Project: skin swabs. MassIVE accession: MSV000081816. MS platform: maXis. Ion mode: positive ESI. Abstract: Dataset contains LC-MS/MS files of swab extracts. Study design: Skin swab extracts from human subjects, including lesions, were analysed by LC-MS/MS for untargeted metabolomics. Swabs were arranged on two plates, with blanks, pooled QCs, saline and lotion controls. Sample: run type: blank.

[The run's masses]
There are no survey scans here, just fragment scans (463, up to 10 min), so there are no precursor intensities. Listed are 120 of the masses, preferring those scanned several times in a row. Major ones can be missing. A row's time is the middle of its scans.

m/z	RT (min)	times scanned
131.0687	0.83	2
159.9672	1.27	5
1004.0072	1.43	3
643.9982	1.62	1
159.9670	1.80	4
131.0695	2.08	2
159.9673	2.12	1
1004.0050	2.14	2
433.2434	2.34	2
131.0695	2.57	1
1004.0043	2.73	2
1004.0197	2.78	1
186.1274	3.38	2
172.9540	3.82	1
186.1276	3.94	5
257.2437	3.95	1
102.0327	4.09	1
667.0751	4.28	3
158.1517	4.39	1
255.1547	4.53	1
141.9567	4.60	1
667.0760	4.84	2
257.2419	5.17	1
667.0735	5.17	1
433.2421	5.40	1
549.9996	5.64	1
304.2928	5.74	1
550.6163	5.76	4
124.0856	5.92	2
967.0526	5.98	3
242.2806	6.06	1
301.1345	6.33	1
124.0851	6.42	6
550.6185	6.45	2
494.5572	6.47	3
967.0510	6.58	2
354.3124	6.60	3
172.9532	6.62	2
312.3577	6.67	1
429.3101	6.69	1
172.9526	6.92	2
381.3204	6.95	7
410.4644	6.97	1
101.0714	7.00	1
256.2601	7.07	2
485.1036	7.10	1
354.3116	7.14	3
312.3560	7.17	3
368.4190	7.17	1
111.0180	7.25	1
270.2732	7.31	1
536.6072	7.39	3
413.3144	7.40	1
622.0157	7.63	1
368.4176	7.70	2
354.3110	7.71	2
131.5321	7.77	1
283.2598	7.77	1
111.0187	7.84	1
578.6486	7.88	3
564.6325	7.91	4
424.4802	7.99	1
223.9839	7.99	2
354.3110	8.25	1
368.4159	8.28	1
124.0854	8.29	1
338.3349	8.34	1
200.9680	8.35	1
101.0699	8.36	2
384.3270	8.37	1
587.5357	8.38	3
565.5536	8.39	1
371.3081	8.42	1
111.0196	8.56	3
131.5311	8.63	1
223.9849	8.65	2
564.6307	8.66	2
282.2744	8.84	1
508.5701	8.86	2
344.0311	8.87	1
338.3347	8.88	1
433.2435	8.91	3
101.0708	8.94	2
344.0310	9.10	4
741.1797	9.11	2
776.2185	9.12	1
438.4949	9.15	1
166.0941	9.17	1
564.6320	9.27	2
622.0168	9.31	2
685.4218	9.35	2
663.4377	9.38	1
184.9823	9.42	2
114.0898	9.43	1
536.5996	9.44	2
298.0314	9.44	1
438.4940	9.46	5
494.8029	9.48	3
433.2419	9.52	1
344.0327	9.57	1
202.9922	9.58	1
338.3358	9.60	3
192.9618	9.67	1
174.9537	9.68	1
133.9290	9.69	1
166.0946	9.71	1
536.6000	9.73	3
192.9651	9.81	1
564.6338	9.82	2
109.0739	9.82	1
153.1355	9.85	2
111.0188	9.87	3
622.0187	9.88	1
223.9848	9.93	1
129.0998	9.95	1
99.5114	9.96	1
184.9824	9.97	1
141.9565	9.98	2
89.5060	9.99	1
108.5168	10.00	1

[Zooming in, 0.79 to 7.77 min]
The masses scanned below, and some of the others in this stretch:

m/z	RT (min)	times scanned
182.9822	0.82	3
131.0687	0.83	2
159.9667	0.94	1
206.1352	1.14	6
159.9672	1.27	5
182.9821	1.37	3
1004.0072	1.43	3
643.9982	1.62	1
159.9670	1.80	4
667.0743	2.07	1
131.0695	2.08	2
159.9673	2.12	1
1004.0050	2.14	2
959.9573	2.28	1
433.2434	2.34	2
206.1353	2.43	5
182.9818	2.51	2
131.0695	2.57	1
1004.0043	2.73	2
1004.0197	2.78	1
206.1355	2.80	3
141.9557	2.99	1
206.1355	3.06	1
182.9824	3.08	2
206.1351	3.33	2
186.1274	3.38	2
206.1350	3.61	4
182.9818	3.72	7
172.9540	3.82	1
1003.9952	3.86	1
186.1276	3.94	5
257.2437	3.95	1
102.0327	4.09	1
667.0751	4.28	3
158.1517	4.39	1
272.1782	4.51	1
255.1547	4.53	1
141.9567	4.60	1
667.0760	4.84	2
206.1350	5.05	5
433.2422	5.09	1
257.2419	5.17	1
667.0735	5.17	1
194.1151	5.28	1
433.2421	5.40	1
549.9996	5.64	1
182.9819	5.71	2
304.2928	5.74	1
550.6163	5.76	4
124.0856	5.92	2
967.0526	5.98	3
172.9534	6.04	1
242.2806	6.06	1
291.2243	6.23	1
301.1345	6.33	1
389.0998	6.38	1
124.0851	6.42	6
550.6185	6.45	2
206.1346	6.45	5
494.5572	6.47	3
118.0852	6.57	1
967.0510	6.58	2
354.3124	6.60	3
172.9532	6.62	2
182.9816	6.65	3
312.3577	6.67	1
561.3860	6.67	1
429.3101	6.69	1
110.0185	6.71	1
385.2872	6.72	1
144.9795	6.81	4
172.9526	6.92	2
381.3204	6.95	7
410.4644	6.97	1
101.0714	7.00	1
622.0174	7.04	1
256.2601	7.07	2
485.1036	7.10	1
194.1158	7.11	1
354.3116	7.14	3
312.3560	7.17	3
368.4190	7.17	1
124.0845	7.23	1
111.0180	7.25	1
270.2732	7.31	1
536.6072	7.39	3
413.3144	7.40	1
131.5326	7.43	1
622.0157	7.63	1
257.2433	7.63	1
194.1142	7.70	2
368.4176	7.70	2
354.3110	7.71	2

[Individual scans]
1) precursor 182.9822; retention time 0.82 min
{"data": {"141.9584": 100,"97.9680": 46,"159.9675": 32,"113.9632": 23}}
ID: Likely inorganic or metal-containing ion. Confidence 0.80.

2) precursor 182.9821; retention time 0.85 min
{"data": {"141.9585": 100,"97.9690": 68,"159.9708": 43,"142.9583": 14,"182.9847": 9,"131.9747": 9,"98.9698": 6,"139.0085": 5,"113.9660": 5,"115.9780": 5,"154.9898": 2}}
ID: Likely inorganic or metal-containing ion. Confidence 0.80.

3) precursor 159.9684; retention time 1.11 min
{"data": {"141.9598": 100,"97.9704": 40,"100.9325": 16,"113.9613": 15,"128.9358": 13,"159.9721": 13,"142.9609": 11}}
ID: Best ion formula, uncertain: C4H2NO4S+. Confidence 0.82.
Assigned peaks: 97.9704: C3NOS+ loss of CH2O3 | 141.9598: C4NO3S+ loss of H2O

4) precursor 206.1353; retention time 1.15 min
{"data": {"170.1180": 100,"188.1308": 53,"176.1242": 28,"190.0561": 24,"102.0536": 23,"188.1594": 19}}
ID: Precursor loses CH2O to 176.1242.

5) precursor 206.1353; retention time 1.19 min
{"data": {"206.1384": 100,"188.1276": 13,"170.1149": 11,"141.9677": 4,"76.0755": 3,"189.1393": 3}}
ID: Precursor loses 2 H2O to 170.1149.

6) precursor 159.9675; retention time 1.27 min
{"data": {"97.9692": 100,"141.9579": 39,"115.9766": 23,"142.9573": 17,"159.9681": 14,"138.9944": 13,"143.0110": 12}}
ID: Likely inorganic or metal-containing ion. This scan alone may not settle the call. Confidence 0.76.

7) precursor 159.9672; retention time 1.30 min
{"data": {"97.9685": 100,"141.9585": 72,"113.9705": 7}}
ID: Likely inorganic or metal-containing ion. This scan alone may not settle the call. Confidence 0.77.

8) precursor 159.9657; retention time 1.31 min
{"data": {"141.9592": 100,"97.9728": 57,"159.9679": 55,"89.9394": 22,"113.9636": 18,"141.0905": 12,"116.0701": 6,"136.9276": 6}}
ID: Likely inorganic or metal-containing ion. This scan alone may not settle the call. Confidence 0.70.

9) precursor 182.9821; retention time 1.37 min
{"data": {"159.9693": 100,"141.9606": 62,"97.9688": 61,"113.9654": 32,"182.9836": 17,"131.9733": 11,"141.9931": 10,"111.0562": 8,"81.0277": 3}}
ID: Likely inorganic or metal-containing ion. Confidence 0.80.

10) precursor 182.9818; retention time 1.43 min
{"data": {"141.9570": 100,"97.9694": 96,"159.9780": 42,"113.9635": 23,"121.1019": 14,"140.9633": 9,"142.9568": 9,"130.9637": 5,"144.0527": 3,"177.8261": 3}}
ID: Likely inorganic or metal-containing ion. Confidence 0.80.

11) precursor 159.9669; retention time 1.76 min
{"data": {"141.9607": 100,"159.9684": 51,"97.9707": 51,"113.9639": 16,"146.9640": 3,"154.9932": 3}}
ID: Best ion formula, uncertain: C4H2NO4S+. Confidence 0.82.
Assigned peaks: 97.9707: C3NOS+ loss of CH2O3 | 113.9639: C3NO2S+ loss of CH2O2 | 141.9607: C4NO3S+ loss of H2O | 159.9684: C4H2NO4S+ (precursor)

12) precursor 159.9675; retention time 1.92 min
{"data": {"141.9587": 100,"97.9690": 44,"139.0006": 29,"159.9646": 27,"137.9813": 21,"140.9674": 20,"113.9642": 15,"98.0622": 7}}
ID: Best ion formula, uncertain: C4H2NO4S+. Confidence 0.82.
Assigned peaks: 97.9690: C3NOS+ loss of CH2O3 | 113.9642: C3NO2S+ loss of CH2O2 | 141.9587: C4NO3S+ loss of H2O

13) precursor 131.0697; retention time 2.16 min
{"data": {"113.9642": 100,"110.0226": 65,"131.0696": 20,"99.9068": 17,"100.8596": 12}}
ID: Best ion formula, uncertain: C6H11O3+. Much of the strong signal is not assigned to this ion.

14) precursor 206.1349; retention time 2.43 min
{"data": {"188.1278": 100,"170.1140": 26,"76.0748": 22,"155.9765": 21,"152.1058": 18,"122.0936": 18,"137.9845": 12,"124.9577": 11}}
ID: Precursor loses 2 H2O to 170.1140.

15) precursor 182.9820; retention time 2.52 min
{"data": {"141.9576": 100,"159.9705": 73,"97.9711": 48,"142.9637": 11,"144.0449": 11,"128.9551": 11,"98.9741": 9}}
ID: Likely inorganic or metal-containing ion. Confidence 0.80.

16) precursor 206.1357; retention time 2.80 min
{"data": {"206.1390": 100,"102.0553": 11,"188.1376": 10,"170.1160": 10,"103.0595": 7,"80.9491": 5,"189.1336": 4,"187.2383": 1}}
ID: Precursor loses 2 H2O to 170.1160.

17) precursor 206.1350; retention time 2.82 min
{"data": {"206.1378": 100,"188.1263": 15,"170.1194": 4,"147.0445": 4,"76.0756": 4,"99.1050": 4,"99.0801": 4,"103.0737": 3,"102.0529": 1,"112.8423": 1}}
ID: No annotation.

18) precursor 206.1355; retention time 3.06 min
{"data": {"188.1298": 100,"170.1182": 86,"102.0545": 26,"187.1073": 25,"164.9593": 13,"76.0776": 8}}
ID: [M+H]+ of C9H19NO4; a weak lead is Dexpanthenol, CC(C)(CO)C(O)C(=O)NCCCO or something close to it. Confidence 0.65.
Possible structures for C9H19NO4 [M+H]+ (probability): Dexpanthenol, CC(C)(CO)C(O)C(=O)NCCCO, p=18% | something else, p=82%
Assigned peaks: 102.0545: C4H8NO2+ | 170.1182: C9H16NO2+ loss of 2 H2O | 188.1298: C9H18NO3+ loss of H2O

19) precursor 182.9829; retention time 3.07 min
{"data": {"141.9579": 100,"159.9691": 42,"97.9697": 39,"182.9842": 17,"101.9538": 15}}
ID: Likely inorganic or metal-containing ion. This scan alone may not settle the call. Confidence 0.72.

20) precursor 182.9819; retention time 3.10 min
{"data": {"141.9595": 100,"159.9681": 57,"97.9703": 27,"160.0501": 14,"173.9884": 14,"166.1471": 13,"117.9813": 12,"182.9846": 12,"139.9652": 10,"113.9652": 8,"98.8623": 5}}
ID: Likely inorganic or metal-containing ion. Confidence 0.80.

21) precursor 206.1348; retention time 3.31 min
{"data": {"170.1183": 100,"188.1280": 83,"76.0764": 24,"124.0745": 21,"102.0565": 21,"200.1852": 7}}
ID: Unknown.

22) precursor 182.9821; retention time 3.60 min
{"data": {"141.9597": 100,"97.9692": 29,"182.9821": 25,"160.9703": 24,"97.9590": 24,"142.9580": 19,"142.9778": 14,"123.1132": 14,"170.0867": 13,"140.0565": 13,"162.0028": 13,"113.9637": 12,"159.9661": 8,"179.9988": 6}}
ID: Likely inorganic or metal-containing ion. This scan alone may not settle the call. Confidence 0.78.

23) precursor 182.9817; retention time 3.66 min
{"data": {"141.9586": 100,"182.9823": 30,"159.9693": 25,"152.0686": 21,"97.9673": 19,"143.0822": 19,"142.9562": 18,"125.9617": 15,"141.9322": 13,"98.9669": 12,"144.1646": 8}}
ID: Likely inorganic or metal-containing ion. Confidence 0.80.

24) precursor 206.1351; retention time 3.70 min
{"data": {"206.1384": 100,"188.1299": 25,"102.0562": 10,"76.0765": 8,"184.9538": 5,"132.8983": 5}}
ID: No annotation.

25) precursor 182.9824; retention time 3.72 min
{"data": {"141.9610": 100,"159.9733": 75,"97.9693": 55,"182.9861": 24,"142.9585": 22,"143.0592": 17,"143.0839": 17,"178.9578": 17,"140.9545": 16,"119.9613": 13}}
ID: Likely inorganic or metal-containing ion. Confidence 0.80.

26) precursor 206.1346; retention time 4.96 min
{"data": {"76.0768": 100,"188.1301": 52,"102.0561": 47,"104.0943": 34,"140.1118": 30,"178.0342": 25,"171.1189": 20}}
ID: Unknown.

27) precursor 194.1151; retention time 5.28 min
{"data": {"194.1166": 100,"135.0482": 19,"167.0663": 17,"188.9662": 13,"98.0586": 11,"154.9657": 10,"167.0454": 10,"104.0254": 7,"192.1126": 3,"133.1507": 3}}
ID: Best ion formula, uncertain: C11H16NO2+. This scan alone may not settle the call.

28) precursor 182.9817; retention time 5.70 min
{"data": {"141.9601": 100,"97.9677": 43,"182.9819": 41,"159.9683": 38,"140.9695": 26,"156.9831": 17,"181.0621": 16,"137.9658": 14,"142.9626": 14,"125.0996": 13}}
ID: Likely inorganic or metal-containing ion. This scan alone may not settle the call. Confidence 0.68.

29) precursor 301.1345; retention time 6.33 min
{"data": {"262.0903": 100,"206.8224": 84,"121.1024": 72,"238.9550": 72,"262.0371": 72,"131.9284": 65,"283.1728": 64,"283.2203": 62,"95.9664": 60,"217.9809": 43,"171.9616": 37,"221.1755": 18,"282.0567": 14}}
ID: Precursor loses SO3 to 221.1755.

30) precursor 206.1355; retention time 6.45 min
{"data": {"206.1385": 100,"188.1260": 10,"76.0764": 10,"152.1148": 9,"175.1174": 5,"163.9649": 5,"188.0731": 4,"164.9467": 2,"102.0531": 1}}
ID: Precursor loses H2O to 188.1260.

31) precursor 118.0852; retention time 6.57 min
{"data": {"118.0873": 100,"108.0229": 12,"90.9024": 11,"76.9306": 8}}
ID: Best ion formula, uncertain: C5H12NO2+.

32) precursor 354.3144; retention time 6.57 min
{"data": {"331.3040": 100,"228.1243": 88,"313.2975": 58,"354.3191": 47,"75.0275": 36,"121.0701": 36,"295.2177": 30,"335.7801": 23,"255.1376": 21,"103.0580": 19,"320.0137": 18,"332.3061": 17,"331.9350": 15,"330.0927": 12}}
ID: Best ion formula, uncertain: C23H41NNa+. This ion alone may not settle the call. Much of the strong signal is not assigned to this ion.

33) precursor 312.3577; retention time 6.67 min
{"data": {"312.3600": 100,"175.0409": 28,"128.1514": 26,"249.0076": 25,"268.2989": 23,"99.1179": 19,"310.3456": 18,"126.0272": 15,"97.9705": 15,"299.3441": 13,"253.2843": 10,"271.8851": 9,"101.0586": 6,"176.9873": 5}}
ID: Precursor loses C3H9N to 253.2843.

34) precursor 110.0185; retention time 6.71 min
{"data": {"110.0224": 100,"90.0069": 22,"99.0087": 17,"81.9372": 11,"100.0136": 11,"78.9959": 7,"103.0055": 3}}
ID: Likely inorganic or metal-containing ion. This scan alone may not settle the call. Confidence 0.79.

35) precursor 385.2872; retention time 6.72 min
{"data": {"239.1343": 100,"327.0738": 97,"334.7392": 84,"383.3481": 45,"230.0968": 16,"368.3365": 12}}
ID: Best ion formula, uncertain: C20H42NaO5+. This ion alone may not settle the call.

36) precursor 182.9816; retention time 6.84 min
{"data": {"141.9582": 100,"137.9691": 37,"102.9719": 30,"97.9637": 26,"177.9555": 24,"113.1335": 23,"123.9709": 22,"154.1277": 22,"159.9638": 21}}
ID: Likely inorganic or metal-containing ion. This scan alone may not settle the call. Confidence 0.72.

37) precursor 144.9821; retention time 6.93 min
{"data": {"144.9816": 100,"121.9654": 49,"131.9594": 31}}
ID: Best ion formula, uncertain: C5H2N2NaS+. This scan alone may not settle the call.

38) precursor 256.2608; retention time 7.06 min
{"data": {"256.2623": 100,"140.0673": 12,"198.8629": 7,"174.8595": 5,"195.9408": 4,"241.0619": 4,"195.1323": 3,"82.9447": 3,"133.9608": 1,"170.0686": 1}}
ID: Best ion formula, uncertain: C16H34NO+. This scan alone may not settle the call.

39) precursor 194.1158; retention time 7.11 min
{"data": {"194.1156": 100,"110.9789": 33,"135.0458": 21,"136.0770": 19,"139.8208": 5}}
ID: Best ion formula, uncertain: C11H16NO2+. This scan alone may not settle the call.

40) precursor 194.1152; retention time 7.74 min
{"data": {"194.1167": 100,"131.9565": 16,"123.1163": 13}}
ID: Best ion formula, uncertain: C11H16NO2+. This scan alone may not settle the call.

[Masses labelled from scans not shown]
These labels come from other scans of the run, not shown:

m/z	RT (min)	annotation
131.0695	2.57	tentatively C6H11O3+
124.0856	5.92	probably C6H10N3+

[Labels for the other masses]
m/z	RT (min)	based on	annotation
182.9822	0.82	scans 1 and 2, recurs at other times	probably an inorganic or metal-containing ion (perhaps background, or a peak's tail)
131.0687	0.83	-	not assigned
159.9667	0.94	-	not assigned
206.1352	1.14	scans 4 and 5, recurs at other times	not assigned (perhaps background, or a peak's tail)
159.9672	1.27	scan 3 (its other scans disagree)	tentatively C4H2NO4S+
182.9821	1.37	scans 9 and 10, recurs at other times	probably an inorganic or metal-containing ion (perhaps background, or a peak's tail)
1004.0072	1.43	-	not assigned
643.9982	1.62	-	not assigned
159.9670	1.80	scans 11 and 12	tentatively C4H2NO4S+
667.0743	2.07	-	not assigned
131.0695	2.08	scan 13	tentatively C6H11O3+ (the spectrum may be mixed)
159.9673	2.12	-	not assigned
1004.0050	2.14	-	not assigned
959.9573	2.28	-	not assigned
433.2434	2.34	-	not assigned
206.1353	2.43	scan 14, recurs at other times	not assigned (perhaps background, or a peak's tail)
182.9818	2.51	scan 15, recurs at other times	probably an inorganic or metal-containing ion (perhaps background, or a peak's tail)
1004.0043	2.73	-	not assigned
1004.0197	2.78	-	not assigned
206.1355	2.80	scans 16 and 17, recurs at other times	not assigned (perhaps background, or a peak's tail)
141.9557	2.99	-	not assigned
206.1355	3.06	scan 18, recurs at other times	tentatively Dexpanthenol or an isomer, C9H19NO4 [M+H]+ (perhaps background, or a peak's tail)
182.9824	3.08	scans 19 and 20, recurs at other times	probably an inorganic or metal-containing ion (perhaps background, or a peak's tail)
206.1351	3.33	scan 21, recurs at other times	not assigned (perhaps background, or a peak's tail)
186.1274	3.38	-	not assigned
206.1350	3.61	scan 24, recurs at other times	not assigned (perhaps background, or a peak's tail)
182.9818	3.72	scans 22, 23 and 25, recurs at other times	probably an inorganic or metal-containing ion (perhaps background, or a peak's tail)
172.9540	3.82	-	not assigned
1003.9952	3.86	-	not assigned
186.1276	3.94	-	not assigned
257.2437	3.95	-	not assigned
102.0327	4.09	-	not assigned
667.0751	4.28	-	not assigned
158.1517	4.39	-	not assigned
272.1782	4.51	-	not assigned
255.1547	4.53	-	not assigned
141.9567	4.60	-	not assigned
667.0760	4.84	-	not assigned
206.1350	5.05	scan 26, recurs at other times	not assigned (perhaps background, or a peak's tail)
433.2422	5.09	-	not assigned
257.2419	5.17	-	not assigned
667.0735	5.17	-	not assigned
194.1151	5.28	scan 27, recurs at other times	tentatively C11H16NO2+ (perhaps background, or a peak's tail)
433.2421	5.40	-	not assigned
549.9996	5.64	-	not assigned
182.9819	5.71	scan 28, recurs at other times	probably an inorganic or metal-containing ion (perhaps background, or a peak's tail)
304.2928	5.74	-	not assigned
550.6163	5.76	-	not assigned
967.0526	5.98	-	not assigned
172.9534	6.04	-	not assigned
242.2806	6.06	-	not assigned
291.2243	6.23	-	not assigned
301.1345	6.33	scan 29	not assigned
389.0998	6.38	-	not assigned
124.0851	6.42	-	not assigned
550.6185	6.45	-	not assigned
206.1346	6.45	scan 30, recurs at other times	not assigned (perhaps background, or a peak's tail)
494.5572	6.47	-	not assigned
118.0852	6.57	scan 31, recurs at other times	tentatively C5H12NO2+ (perhaps background, or a peak's tail)
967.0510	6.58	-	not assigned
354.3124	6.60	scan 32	tentatively C23H41NNa+ (the spectrum may be mixed)
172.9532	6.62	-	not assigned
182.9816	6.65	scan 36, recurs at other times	probably an inorganic or metal-containing ion (perhaps background, or a peak's tail)
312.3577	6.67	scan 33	not assigned
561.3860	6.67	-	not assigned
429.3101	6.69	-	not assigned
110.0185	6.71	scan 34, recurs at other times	probably an inorganic or metal-containing ion (perhaps background, or a peak's tail)
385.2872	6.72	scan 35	tentatively C20H42NaO5+
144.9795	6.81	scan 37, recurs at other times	tentatively C5H2N2NaS+ (perhaps background, or a peak's tail)
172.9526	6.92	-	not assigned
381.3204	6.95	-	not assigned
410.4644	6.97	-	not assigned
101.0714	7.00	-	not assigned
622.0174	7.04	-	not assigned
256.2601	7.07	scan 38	tentatively C16H34NO+
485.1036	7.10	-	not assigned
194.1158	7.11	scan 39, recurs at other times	tentatively C11H16NO2+ (perhaps background, or a peak's tail)
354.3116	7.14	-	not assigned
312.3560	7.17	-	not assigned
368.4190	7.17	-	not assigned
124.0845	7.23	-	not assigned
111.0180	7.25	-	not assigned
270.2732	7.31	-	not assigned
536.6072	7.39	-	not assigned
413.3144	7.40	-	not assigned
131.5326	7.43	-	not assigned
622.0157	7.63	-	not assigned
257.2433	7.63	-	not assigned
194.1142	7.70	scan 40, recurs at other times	tentatively C11H16NO2+ (perhaps background, or a peak's tail)
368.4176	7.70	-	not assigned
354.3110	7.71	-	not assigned